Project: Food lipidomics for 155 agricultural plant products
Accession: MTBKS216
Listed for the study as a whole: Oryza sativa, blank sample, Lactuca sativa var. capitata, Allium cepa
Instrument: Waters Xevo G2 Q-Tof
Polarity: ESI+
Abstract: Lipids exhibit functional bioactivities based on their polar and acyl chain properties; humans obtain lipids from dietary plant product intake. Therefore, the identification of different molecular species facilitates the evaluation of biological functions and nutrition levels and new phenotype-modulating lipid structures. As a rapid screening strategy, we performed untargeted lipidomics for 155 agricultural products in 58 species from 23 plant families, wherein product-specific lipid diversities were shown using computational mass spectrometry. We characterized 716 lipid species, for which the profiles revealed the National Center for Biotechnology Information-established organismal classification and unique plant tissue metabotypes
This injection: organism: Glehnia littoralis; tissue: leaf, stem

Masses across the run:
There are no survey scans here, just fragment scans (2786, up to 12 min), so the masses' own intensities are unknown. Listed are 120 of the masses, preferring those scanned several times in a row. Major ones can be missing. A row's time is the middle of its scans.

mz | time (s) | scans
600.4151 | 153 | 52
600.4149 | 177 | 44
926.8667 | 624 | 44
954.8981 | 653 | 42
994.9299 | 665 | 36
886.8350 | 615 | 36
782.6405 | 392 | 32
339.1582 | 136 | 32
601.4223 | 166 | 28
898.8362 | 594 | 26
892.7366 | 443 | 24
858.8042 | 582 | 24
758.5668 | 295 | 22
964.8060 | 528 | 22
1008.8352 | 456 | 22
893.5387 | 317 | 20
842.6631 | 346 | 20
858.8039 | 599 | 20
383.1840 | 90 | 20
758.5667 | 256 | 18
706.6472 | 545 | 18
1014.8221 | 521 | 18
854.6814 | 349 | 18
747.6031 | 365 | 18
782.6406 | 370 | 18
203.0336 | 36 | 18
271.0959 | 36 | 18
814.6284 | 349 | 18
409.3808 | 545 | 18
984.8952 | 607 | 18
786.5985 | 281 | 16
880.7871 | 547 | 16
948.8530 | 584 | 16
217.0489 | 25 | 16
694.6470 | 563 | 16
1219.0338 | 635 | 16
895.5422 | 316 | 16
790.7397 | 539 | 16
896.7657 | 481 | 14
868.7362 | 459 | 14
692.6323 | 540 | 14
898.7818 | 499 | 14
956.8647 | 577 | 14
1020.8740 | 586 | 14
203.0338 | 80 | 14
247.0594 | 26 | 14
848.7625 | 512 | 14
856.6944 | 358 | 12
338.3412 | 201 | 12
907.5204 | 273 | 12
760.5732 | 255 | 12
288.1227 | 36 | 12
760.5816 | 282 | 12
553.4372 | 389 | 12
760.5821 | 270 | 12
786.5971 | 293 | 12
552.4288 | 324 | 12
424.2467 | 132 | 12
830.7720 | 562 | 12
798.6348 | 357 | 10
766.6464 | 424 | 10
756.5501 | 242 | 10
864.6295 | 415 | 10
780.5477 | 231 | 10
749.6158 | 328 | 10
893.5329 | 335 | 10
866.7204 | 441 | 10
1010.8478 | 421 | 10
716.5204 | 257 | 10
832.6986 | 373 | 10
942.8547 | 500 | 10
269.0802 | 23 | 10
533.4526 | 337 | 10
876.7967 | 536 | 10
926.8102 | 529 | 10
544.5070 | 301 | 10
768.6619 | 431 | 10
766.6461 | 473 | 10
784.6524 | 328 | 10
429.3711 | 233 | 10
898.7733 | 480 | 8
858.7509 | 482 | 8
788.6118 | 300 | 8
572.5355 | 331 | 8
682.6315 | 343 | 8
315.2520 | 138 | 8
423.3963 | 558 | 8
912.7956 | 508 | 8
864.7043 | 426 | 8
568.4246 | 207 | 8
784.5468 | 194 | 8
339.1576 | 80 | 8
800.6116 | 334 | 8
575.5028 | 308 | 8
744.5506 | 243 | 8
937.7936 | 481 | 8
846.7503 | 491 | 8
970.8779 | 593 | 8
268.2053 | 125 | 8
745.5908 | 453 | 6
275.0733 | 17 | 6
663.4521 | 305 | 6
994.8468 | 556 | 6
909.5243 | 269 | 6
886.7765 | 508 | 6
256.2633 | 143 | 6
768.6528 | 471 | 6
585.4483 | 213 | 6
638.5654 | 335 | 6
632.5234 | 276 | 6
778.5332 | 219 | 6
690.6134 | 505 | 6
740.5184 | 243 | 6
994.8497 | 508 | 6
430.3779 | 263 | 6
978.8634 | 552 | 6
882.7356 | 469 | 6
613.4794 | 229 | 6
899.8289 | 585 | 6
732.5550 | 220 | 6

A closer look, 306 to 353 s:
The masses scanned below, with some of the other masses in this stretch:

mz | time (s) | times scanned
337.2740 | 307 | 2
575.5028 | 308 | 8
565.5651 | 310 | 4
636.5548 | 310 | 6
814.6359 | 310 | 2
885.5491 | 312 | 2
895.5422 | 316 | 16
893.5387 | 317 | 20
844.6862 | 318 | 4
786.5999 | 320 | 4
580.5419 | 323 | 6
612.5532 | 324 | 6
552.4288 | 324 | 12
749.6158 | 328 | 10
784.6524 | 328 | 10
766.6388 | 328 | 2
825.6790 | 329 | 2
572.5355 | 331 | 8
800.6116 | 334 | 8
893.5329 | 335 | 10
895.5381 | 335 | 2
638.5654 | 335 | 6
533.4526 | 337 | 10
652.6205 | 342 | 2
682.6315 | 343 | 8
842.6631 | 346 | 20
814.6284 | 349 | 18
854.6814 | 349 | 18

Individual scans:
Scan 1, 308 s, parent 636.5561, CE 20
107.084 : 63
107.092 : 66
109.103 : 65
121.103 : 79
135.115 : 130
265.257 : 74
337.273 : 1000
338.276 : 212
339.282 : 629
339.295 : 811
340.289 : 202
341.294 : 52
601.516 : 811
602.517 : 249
Ion formula C39H74NO5+; adduct and structure open. This scan alone may not settle the call.

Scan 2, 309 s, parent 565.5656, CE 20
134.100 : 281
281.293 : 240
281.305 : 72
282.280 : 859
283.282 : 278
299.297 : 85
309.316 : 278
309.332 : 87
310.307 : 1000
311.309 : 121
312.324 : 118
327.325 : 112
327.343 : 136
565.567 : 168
Ion formula C36H73N2O2+; adduct and structure open. This scan alone may not settle the call.

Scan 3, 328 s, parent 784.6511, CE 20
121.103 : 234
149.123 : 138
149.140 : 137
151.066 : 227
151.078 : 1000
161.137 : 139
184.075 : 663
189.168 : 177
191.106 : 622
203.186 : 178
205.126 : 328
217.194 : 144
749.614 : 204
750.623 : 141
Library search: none. Formula: undetermined. Losses from the precursor: H2O + NH3 to 749.614. By mass alone: 149.140 C5H17N4O+.

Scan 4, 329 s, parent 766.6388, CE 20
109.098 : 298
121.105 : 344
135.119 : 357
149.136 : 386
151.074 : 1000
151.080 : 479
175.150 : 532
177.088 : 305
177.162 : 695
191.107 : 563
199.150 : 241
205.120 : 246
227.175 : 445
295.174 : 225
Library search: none. Formula: undetermined.

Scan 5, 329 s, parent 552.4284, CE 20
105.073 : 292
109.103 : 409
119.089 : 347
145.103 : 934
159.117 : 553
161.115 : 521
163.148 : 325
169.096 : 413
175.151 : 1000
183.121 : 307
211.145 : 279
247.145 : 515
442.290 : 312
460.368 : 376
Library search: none. Formula: undetermined. By mass alone: 163.148 C12H19+, 159.117 C12H15+.

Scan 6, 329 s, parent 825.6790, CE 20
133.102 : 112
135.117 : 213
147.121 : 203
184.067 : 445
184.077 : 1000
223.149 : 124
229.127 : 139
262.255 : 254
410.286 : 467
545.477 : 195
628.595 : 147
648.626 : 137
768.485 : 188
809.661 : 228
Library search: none. Formula: undetermined. By mass alone: 135.117 C10H15+, 133.102 C10H13+.

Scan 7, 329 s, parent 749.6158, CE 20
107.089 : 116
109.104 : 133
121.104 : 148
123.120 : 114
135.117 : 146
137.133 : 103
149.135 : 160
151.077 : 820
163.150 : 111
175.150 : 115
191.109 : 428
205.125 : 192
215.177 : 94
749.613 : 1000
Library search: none. Formula: undetermined. By mass alone: 137.133 C10H17+, 135.117 C10H15+.

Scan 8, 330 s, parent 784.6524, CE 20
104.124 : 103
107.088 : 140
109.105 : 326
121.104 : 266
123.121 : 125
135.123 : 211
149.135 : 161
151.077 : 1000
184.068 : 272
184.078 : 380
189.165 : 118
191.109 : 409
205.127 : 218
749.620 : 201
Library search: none. Formula: undetermined. Losses from the precursor: H2O + NH3 to 749.620.

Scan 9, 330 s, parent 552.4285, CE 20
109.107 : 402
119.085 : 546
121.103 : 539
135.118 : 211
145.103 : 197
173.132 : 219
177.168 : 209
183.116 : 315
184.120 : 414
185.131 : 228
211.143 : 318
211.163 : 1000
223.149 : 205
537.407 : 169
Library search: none. Formula: undetermined. By mass alone: 173.132 C13H17+, 119.085 C9H11+.

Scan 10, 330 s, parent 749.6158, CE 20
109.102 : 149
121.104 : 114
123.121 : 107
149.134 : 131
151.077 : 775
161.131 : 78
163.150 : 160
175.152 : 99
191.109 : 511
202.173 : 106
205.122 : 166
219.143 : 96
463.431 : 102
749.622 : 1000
Tentative composition C53H81O2+. This scan alone may not settle the call.

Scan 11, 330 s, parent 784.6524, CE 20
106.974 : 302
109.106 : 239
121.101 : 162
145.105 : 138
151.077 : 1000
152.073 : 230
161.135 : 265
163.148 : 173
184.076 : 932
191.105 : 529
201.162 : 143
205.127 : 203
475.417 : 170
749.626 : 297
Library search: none. Formula: undetermined. By mass alone: 163.148 C12H19+.

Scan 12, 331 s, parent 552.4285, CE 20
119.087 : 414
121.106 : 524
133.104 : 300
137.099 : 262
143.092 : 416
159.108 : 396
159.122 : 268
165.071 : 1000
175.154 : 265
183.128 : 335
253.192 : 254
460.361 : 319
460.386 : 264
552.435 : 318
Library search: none. Formula: undetermined. By mass alone: 143.092 C5H11N4O+.

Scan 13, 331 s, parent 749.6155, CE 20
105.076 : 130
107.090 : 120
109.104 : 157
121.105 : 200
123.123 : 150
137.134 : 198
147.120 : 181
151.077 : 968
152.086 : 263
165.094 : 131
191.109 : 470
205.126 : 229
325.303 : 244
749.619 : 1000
Tentative composition C53H81O2+. This scan alone may not settle the call. Some main peaks are unassigned, so the spectrum may be mixed.

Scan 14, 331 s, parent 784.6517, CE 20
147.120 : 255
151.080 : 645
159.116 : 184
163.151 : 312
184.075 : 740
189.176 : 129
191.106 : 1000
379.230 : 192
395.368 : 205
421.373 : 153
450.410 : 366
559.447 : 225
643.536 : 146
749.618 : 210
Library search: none. Formula: undetermined. Losses from the precursor: H2O + NH3 to 749.618. By mass alone: 159.116 C12H15+.

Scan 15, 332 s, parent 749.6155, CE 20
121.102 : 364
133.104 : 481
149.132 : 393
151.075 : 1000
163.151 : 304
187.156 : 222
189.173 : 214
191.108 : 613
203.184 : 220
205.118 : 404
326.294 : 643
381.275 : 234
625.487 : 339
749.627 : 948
Tentative composition C53H81O2+. This scan alone may not settle the call.

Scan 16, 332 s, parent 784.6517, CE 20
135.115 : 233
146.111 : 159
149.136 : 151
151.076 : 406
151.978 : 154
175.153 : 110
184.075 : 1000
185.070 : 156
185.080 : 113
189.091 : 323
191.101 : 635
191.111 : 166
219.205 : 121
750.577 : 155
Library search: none. Formula: undetermined.

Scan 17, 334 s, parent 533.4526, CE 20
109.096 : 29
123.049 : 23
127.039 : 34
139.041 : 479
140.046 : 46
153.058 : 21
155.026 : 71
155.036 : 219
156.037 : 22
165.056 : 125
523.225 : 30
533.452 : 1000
Tentative composition C34H61O4+. This scan alone may not settle the call.

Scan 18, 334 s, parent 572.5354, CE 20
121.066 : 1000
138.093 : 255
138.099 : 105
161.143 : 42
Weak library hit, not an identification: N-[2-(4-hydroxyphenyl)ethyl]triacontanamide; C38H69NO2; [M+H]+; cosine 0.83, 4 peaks. Candidate ion formulas, none certain: C38H70NO2+, score 0.12. By mass alone: 121.066 C8H9O+.

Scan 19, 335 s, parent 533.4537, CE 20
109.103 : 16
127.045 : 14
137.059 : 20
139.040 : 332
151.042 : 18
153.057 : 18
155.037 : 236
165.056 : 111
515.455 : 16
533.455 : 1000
Tentative composition C34H61O4+. This scan alone may not settle the call.

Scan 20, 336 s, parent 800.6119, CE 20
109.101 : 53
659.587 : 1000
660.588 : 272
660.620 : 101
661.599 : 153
Likely formula C45H86NO8P ([M+H]+, ion C45H87NO8P+). This scan alone may not settle the call. Confidence 0.91.
Fragment ions: 109.101 C8H13+

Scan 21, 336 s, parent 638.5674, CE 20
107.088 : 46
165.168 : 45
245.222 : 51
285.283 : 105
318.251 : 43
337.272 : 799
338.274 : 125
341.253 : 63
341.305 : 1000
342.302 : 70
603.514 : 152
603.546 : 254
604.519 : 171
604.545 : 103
Likely formula C39H72O5 ([M+NH4]+, ion C39H76NO5+). Confidence 0.98.
Fragment ions: 604.545 C39H72O4+•; 342.302 C20H40NO3+; 341.305 C21H41O3+; 337.272 C21H37O3+

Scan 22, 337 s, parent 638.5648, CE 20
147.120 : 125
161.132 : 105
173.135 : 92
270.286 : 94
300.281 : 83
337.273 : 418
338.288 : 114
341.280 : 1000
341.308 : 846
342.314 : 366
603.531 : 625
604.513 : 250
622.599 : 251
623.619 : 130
Ion formula C39H76NO5+; adduct and structure open. Confidence 0.97. Class: Glycerolipids. This scan alone may not settle the call.
Fragment ions: 603.531 C39H71O4+ (loss of H2O + NH3); 341.308 C24H39N+•; 337.273 C21H37O3+; 161.132 C12H17+

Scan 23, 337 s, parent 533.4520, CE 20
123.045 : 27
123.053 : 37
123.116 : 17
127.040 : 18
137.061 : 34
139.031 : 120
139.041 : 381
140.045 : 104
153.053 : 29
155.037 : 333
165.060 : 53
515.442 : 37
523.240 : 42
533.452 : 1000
Tentative composition C34H61O4+. This scan alone may not settle the call.

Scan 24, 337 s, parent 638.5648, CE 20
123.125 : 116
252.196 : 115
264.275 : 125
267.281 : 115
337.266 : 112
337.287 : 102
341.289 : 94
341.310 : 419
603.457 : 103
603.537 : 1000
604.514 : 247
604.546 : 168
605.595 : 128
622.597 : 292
Ion formula C39H76NO5+; adduct and structure open. This scan alone may not settle the call.

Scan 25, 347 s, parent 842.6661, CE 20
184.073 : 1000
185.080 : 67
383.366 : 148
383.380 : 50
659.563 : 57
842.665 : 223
Likely formula C48H92NO8P ([M+H]+, ion C48H93NO8P+). Confidence 0.97.
Fragment ions: 842.665 C48H93NO8P+ precursor; 383.366 C28H47+; 185.080 C9H13O4+; 184.073 C5H15NO4P+

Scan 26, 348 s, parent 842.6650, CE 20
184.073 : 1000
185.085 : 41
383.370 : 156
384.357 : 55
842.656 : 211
Fragments are those of a phosphatidylcholine. Mass fits PC 40:2, C48H92NO8P, as [M+H]+.
Fragment ions: 842.656 C48H93NO8P+ precursor; 184.073 C5H15NO4P+

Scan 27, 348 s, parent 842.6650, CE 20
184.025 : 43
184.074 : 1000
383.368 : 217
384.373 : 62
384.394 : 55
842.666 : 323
[M+H]+ of PC 40:2, C48H92NO8P (rule-based lipid annotation). Sum composition; the individual chains are not resolved.
Fragment ions: 842.666 C48H93NO8P+ precursor; 383.368 C28H47+; 184.074 C5H15NO4P+

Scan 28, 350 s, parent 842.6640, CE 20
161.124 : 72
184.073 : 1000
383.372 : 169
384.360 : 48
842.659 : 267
[M+H]+ of PC 40:2, C48H92NO8P (rule-based lipid annotation).
Fragment ions: 842.659 C48H93NO8P+ precursor; 184.073 C5H15NO4P+

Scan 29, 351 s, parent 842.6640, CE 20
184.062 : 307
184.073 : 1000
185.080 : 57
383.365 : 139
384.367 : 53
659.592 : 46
Lipid: PC 40:2 (C48H92NO8P, [M+H]+).
Fragment ions: 383.365 C28H47+; 185.080 C9H13O4+; 184.073 C5H15NO4P+

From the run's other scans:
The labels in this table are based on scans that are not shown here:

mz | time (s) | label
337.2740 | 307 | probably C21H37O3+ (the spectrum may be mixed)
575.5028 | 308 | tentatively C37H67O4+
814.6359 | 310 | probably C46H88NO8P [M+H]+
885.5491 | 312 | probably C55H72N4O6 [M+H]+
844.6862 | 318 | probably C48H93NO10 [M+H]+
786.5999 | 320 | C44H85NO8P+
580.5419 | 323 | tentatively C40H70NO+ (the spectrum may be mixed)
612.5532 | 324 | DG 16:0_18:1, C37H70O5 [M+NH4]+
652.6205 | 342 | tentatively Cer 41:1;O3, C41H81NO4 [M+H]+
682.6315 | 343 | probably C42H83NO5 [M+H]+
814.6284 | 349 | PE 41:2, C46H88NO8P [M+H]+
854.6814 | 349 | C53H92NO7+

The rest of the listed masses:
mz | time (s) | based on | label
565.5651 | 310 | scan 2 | probably C36H73N2O2+
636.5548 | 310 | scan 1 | probably C39H74NO5+
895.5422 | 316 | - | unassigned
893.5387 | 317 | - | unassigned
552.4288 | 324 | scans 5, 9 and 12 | unassigned
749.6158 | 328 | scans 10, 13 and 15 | tentatively C53H81O2+
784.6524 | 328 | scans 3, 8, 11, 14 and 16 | unassigned
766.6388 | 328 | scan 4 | unassigned
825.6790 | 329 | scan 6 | unassigned
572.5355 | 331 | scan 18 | unassigned
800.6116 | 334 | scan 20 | probably C45H86NO8P [M+H]+
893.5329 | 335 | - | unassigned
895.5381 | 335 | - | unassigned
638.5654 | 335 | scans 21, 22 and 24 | probably C39H72O5 [M+NH4]+
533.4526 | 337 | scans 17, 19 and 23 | tentatively C34H61O4+
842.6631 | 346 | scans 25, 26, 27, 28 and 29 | PC 40:2, C48H92NO8P [M+H]+